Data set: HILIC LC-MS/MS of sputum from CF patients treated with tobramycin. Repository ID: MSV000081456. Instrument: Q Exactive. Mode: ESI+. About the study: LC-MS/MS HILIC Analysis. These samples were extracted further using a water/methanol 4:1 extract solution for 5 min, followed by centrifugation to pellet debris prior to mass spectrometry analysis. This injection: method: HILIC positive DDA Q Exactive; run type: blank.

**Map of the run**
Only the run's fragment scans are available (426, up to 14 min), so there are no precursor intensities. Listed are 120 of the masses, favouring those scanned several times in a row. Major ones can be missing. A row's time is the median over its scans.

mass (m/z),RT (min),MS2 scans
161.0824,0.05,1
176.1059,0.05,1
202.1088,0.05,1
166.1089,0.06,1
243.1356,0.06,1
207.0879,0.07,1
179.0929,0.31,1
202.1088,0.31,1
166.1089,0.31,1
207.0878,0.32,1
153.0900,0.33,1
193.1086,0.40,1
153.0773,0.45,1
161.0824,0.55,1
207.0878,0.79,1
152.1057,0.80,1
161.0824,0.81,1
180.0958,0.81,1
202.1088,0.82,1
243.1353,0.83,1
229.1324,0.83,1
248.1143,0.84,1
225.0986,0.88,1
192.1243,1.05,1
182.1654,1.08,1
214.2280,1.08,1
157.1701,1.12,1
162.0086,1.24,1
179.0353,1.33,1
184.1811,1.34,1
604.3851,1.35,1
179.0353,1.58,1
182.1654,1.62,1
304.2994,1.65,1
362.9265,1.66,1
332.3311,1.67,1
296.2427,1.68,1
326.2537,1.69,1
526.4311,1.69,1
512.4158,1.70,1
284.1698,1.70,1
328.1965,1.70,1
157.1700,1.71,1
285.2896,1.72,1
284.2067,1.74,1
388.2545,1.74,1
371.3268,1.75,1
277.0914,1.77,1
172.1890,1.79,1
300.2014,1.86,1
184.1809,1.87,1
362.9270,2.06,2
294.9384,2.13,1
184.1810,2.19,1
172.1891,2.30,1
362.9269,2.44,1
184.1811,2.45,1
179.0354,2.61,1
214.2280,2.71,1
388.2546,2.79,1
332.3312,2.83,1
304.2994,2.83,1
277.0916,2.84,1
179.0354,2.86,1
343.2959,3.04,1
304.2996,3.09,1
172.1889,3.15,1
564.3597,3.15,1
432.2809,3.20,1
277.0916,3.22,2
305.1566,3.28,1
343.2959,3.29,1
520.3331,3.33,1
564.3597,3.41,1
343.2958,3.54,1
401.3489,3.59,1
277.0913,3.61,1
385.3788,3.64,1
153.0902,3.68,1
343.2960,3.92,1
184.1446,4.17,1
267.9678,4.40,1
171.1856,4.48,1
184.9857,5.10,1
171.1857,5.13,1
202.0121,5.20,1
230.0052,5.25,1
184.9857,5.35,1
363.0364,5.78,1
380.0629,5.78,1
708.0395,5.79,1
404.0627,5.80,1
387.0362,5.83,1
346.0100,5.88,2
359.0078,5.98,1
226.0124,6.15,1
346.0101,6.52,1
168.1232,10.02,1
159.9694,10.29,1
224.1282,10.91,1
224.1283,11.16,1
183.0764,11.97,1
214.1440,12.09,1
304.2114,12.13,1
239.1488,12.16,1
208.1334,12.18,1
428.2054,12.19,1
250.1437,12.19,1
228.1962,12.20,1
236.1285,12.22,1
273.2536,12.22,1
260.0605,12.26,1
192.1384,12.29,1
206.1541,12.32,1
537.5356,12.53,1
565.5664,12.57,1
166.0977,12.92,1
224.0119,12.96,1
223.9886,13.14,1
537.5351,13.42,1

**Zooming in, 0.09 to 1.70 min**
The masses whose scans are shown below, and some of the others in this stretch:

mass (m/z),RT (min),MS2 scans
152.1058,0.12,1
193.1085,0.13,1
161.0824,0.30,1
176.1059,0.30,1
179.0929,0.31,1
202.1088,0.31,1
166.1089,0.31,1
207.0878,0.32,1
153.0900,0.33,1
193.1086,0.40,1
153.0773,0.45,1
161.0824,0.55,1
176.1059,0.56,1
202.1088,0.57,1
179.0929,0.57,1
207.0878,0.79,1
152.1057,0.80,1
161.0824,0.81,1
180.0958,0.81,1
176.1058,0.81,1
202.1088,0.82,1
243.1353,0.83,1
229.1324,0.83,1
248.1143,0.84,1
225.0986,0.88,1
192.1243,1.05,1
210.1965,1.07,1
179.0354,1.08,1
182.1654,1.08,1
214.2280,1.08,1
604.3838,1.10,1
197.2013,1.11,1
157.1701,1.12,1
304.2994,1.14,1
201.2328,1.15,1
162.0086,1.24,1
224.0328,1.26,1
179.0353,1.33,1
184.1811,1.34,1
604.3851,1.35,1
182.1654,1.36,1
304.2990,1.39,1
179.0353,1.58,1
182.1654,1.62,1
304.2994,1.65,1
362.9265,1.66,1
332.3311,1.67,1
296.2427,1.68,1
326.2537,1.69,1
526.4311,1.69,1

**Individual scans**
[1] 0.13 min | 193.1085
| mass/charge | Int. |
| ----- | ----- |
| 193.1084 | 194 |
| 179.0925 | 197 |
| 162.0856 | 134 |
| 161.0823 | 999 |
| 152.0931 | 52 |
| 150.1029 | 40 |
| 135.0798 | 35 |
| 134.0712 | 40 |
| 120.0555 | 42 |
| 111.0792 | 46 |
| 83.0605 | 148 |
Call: C9H13N4O+; most likely C9H12N4O as [M+H]+. No structure assigned. Estimated probability 0.87.
Annotated peaks:
  83.0605 C4H7N2+
  120.0555 C6H6N3+ (loss of C3H7NO)
  161.0823 C8H9N4+ (loss of CH4O)
  179.0925 C8H11N4O+ (loss of CH2)
  193.1084 precursor

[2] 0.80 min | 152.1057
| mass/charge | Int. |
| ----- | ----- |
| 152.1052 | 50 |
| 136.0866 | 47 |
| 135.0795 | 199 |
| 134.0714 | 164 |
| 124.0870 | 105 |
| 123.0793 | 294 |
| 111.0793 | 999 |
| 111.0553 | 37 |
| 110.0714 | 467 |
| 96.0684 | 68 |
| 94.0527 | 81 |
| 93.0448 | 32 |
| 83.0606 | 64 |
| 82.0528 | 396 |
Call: Neutral losses: NH3 to 135.0795. By mass alone: 124.0870 C6H10N3+, 110.0714 C5H8N3+, 83.0606 C4H7N2+.

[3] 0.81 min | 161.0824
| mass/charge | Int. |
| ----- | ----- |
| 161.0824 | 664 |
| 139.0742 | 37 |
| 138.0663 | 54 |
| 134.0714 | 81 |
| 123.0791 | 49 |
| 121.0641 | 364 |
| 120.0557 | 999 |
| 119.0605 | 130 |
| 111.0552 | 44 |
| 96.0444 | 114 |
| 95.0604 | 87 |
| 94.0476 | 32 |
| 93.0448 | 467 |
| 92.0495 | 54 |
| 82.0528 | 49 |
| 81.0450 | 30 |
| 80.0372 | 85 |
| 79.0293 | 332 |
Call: The ion is C8H9N4+. Estimated probability 1.00.
Annotated peaks:
  79.0293 C4H3N2+ (loss of C4H6N2)
  92.0495 C6H6N+ (loss of C2H3N3)
  93.0448 C5H5N2+ (loss of C3H4N2)
  95.0604 C5H7N2+ (loss of C3H2N2)
  119.0605 C7H7N2+ (loss of CH2N2)
  120.0557 C6H6N3+ (loss of C2H3N)
  121.0641 C6H7N3+•
  134.0714 C7H8N3+ (loss of HCN)
  161.0824 precursor

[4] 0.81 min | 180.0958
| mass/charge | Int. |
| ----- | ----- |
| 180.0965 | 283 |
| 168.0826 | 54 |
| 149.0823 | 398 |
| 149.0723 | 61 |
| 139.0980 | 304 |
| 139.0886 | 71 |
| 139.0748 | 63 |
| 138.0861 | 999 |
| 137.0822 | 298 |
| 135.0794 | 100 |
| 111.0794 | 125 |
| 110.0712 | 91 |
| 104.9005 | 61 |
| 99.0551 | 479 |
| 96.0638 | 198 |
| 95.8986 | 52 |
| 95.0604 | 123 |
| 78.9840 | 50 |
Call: Ion formula probably C8H11N4O+. What was isolated is the M+1 isotope of that ion. Estimated probability 0.68.

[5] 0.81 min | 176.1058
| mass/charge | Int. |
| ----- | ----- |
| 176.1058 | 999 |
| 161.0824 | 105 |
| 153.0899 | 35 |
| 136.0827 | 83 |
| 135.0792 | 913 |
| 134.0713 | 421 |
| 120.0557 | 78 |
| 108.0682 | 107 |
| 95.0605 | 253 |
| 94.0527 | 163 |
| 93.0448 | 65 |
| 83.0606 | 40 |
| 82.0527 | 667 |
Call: By mass alone: 161.0824 C8H9N4+, 134.0713 C7H8N3+, 120.0557 C6H6N3+.

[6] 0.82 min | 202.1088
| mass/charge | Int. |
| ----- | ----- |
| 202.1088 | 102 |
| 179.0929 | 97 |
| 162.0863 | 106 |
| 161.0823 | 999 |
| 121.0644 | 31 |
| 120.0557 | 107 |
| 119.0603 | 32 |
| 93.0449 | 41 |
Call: The ion is C10H12N5+. Estimated probability 1.00.
Annotated peaks:
  93.0449 C5H5N2+
  120.0557 C6H6N3+ (loss of C4H6N2)
  161.0823 C8H9N4+ (loss of C2H3N)
  202.1088 precursor

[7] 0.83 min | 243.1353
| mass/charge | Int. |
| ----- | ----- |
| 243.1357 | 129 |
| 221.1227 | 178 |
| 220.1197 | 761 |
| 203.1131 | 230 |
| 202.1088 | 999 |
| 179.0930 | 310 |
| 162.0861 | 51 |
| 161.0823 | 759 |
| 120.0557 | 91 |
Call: The ion is C12H15N6+. Another ion of the same compound would help confirm this. Estimated probability 0.98.
Annotated peaks:
  120.0557 C6H6N3+
  161.0823 C8H9N4+ (loss of C4H6N2)
  202.1088 C10H12N5+ (loss of C2H3N)
  243.1357 precursor

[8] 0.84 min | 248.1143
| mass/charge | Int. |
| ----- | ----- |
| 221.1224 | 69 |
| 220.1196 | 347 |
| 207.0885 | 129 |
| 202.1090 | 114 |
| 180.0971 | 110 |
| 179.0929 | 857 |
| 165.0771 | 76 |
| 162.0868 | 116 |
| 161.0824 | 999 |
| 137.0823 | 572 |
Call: Ion formula probably C11H14N5O2+. Estimated probability 0.61.
Annotated peaks:
  137.0823 C6H9N4+
  161.0824 C8H9N4+ (loss of C3H5NO2)
  165.0771 C7H9N4O+ (loss of C4H5NO)
  179.0929 C8H11N4O+ (loss of C3H3NO)
  202.1090 C10H12N5+ (loss of CH2O2)
  207.0885 C9H11N4O2+ (loss of C2H3N)
  220.1196 C10H14N5O+ (loss of CO)

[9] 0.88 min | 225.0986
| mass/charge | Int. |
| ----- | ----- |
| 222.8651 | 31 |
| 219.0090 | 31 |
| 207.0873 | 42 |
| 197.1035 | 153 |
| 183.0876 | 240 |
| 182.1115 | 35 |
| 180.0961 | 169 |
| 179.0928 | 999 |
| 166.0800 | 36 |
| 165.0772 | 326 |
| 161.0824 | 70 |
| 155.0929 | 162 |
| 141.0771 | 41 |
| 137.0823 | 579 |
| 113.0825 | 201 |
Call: C9H13N4O3+; most likely C9H12N4O3 as [M+H]+. No structure assigned. Estimated probability 0.88.
Annotated peaks:
  113.0825 C4H9N4+
  137.0823 C6H9N4+ (loss of C3H4O3)
  141.0771 C5H9N4O+ (loss of C4H4O2)
  155.0929 C6H11N4O+ (loss of C3H2O2)
  161.0824 C8H9N4+ (loss of CH2O2 + H2O)
  165.0772 C7H9N4O+ (loss of C2H4O2)
  179.0928 C8H11N4O+ (loss of CH2O2)
  183.0876 C7H11N4O2+ (loss of C2H2O)
  197.1035 C8H13N4O2+ (loss of CO)
  207.0873 C9H11N4O2+ (loss of H2O)

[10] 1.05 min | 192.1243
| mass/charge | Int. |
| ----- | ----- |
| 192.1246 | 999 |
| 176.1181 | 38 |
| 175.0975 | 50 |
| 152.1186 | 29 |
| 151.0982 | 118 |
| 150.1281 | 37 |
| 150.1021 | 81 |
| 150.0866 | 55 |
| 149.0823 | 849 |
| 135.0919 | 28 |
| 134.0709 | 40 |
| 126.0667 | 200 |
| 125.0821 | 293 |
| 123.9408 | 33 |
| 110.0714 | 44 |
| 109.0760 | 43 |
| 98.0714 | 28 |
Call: The ion is C9H14N5+. Estimated probability 1.00.
Annotated peaks:
  109.0760 C6H9N2+ (loss of C3H5N3)
  110.0714 C5H8N3+ (loss of C4H6N2)
  125.0821 C5H9N4+ (loss of C4H5N)
  134.0709 C7H8N3+ (loss of C2H6N2)
  149.0823 C7H9N4+ (loss of C2H5N)
  150.1021 C8H12N3+ (loss of CH2N2)
  151.0982 C7H11N4+ (loss of C2H3N)
  175.0975 C9H11N4+ (loss of NH3)
  192.1246 precursor

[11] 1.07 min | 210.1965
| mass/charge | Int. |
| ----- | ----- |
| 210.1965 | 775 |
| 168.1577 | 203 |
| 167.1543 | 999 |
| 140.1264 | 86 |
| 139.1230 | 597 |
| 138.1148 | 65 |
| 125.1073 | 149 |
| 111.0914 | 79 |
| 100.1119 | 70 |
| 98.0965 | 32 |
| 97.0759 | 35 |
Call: The ion is C12H24N3+. Estimated probability 0.93.
Annotated peaks:
  100.1119 C6H14N+
  111.0914 C6H11N2+ (loss of C6H13N)
  125.1073 C7H13N2+ (loss of C5H11N)
  139.1230 C8H15N2+ (loss of C4H9N)
  167.1543 C10H19N2+ (loss of C2H5N)
  210.1965 precursor

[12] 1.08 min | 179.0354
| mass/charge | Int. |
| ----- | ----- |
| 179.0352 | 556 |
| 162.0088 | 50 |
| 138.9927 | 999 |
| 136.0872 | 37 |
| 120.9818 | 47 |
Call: Likely iron adduct ion: FeC3H13N3O2+. Estimated probability 0.83.

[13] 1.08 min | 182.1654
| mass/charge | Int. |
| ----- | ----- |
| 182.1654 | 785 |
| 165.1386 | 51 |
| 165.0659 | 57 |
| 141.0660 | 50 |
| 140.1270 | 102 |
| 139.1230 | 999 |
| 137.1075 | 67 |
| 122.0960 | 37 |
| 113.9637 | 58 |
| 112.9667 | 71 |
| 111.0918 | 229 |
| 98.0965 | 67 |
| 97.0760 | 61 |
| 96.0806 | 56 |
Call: C10H20N3+; most likely C10H19N3 as [M+H]+. No structure assigned. Estimated probability 0.83.
Annotated peaks:
  96.0806 C6H10N+ (loss of C4H10N2)
  97.0760 C5H9N2+ (loss of C5H11N)
  98.0965 C6H12N+ (loss of C4H8N2)
  111.0918 C6H11N2+ (loss of C4H9N)
  137.1075 C8H13N2+ (loss of C2H7N)
  139.1230 C8H15N2+ (loss of C2H5N)
  165.1386 C10H17N2+ (loss of NH3)
  182.1654 precursor

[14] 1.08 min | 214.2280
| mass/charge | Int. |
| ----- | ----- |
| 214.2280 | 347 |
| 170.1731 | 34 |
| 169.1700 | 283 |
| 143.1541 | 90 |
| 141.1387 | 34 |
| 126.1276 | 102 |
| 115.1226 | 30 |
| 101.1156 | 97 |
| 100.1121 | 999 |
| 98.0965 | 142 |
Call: C12H28N3+; most likely C12H27N3 as [M+H]+. No structure assigned. Estimated probability 0.98.
Annotated peaks:
  98.0965 C6H12N+
  100.1121 C6H14N+
  126.1276 C8H16N+ (loss of C4H12N2)
  143.1541 C8H19N2+ (loss of C4H9N)
  169.1700 C10H21N2+ (loss of C2H7N)
  214.2280 precursor

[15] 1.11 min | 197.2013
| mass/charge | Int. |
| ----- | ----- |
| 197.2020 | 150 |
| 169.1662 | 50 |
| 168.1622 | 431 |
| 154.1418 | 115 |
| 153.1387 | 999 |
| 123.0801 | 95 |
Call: The ion is C12H25N2+. Another ion of the same compound would help confirm this. Estimated probability 0.94.
Annotated peaks:
  153.1387 C9H17N2+ (loss of C3H8)
  197.2020 precursor

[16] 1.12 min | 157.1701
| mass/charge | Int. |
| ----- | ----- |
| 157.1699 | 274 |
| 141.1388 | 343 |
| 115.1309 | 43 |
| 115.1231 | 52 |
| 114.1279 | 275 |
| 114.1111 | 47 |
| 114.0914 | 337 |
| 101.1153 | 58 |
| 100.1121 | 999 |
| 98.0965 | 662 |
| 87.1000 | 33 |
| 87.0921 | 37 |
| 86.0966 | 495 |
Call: C9H21N2+; most likely C9H20N2 as [M+H]+. No structure assigned. Estimated probability 0.98.
Annotated peaks:
  86.0966 C5H12N+ (loss of C4H9N)
  98.0965 C6H12N+ (loss of C3H9N)
  100.1121 C6H14N+ (loss of C3H7N)
  114.1279 C7H16N+ (loss of C2H5N)
  115.1231 C6H15N2+ (loss of C3H6)
  141.1388 C8H17N2+ (loss of CH4)
  157.1699 precursor

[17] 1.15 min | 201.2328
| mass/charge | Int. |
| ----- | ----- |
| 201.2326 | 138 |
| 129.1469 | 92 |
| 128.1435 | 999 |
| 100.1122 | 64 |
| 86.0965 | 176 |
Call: C12H29N2+; most likely C12H28N2 as [M+H]+. No structure assigned. Estimated probability 0.96.
Structure candidates for C12H28N2 [M+H]+, most likely first:
  N,N,N',N'-tetraethylbutane-1,4-diamine, CCN(CC)CCCCN(CC)CC: 0.14
  none of these: 0.86
Annotated peaks:
  86.0965 C5H12N+
  100.1122 C6H14N+
  128.1435 C8H18N+ (loss of C4H11N)
  201.2326 precursor

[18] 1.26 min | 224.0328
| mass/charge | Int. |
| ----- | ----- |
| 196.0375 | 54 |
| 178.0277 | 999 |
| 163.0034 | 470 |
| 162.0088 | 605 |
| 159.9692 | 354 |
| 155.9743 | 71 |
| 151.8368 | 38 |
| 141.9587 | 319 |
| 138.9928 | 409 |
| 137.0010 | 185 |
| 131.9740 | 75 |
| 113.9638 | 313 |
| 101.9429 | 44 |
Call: Likely iron adduct ion: FeC4H14N3O4+. Estimated probability 0.83.

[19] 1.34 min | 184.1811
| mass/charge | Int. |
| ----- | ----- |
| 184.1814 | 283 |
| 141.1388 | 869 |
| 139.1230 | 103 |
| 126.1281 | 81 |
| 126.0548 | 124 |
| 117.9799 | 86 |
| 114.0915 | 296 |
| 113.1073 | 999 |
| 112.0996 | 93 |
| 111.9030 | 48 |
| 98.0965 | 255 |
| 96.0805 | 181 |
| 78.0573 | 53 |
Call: C10H22N3+; most likely C10H21N3 as [M+H]+. No structure assigned. Estimated probability 0.75.
Annotated peaks:
  96.0805 C6H10N+ (loss of C4H12N2)
  98.0965 C6H12N+ (loss of C4H10N2)
  113.1073 C6H13N2+ (loss of C4H9N)
  126.1281 C8H16N+ (loss of C2H6N2)
  139.1230 C8H15N2+ (loss of C2H7N)
  141.1388 C8H17N2+ (loss of C2H5N)
  184.1814 precursor

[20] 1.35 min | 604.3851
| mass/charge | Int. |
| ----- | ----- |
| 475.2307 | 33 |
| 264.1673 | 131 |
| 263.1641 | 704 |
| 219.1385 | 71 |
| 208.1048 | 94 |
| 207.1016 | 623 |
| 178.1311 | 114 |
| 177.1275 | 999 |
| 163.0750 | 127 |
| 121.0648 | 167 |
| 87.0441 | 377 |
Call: Likely Cc1cc(CCC(=O)OCCOCCOCCOC(=O)CCc2cc(C)c(O)c(C(C)(C)C)c2)cc(C(C)(C)C)c1O (C34H50O8, [M+NH4]+). Estimated probability 0.85.
Structure candidates for C34H50O8 [M+NH4]+, most likely first:
  Cc1cc(CCC(=O)OCCOCCOCCOC(=O)CCc2cc(C)c(O)c(C(C)(C)C)c2)cc(C(C)(C)C)c1O: 0.85
  none of these: 0.15
Annotated peaks:
  87.0441 C4H7O2+
  121.0648 C8H9O+
  163.0750 C10H11O2+
  177.1275 C12H17O+ (piece *Cc1cc(C)c(O)c(C(C)(C)C)c1)
  207.1016 C12H15O3+
  219.1385 C14H19O2+ (piece *C(=O)CCc1cc(C)c(O)c(C(C)(C)C)c1)
  263.1641 C16H23O3+ (piece *CCOC(=O)CCc1cc(C)c(O)c(C(C)(C)C)c1)

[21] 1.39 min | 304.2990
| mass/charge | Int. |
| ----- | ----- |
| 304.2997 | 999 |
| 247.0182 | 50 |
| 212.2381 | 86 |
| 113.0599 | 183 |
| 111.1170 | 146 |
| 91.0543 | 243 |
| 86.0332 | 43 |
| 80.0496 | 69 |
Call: Ion formula probably C21H38N+. Estimated probability 0.88. Class: Benzene and substituted derivatives.
Annotated peaks:
  80.0496 C5H6N+
  91.0543 C7H7+
  111.1170 C8H15+
  212.2381 C14H30N+ (loss of C7H8)
  304.2997 precursor

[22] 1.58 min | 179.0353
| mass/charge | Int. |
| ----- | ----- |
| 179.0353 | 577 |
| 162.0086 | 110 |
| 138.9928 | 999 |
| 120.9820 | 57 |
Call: Likely iron adduct ion: FeC3H13N3O2+. Estimated probability 0.83.

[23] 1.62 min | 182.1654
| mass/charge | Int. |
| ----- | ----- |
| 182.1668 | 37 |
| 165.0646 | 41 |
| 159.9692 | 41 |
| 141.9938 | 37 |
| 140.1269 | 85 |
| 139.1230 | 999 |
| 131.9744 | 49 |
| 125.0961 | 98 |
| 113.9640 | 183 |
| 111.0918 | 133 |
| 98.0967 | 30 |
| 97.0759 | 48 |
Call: C10H20N3+; most likely C10H19N3 as [M+H]+. No structure assigned. Estimated probability 0.87.
Annotated peaks:
  97.0759 C5H9N2+ (loss of C5H11N)
  111.0918 C6H11N2+ (loss of C4H9N)
  139.1230 C8H15N2+ (loss of C2H5N)
  182.1668 precursor

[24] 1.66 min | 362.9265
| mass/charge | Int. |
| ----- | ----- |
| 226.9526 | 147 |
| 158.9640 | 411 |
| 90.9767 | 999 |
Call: Reads as salt cluster ion. Estimated probability 0.94.

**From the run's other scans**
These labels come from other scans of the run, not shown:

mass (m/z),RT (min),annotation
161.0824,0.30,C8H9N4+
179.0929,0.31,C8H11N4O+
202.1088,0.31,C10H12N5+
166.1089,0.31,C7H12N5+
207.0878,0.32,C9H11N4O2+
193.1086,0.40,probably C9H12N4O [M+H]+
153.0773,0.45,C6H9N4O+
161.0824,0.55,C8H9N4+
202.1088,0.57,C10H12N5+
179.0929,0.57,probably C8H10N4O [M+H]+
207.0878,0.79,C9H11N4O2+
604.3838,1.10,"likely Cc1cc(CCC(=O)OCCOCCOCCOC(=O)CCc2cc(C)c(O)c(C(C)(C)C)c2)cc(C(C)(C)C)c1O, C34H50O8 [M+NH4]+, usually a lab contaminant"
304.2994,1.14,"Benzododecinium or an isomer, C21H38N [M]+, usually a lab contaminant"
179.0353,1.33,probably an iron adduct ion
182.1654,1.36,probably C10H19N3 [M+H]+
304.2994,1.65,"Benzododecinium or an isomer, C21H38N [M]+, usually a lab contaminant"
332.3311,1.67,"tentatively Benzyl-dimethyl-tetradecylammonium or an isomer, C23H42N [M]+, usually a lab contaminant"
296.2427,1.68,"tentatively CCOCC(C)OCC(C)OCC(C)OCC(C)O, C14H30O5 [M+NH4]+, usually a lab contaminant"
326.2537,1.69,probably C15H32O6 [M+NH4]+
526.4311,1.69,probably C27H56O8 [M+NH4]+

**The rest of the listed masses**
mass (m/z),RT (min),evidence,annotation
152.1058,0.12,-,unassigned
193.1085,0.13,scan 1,probably C9H12N4O [M+H]+
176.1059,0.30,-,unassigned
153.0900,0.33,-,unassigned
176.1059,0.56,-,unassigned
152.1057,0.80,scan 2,unassigned
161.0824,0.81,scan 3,C8H9N4+
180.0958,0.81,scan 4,perhaps an isotope peak of C8H11N4O+
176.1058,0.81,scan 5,unassigned
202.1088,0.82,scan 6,C10H12N5+
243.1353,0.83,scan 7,probably C12H15N6+
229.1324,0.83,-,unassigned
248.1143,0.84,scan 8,tentatively C11H14N5O2+
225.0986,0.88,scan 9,probably C9H12N4O3 [M+H]+
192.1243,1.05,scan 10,C9H14N5+
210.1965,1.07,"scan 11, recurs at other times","C12H24N3+ (perhaps background, or a peak's tail)"
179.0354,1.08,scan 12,probably an iron adduct ion
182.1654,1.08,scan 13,probably C10H19N3 [M+H]+
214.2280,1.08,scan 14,probably C12H27N3 [M+H]+
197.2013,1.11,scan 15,probably C12H25N2+
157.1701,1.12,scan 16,probably C9H20N2 [M+H]+
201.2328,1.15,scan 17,probably C12H28N2 [M+H]+
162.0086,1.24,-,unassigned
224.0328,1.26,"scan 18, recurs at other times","probably an iron adduct ion (perhaps background, or a peak's tail)"
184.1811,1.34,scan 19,probably C10H21N3 [M+H]+
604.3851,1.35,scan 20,"likely Cc1cc(CCC(=O)OCCOCCOCCOC(=O)CCc2cc(C)c(O)c(C(C)(C)C)c2)cc(C(C)(C)C)c1O, C34H50O8 [M+NH4]+, usually a lab contaminant"
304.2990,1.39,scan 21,tentatively C21H38N+
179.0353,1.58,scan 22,probably an iron adduct ion
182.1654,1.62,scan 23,probably C10H19N3 [M+H]+
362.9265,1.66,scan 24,probably a salt cluster ion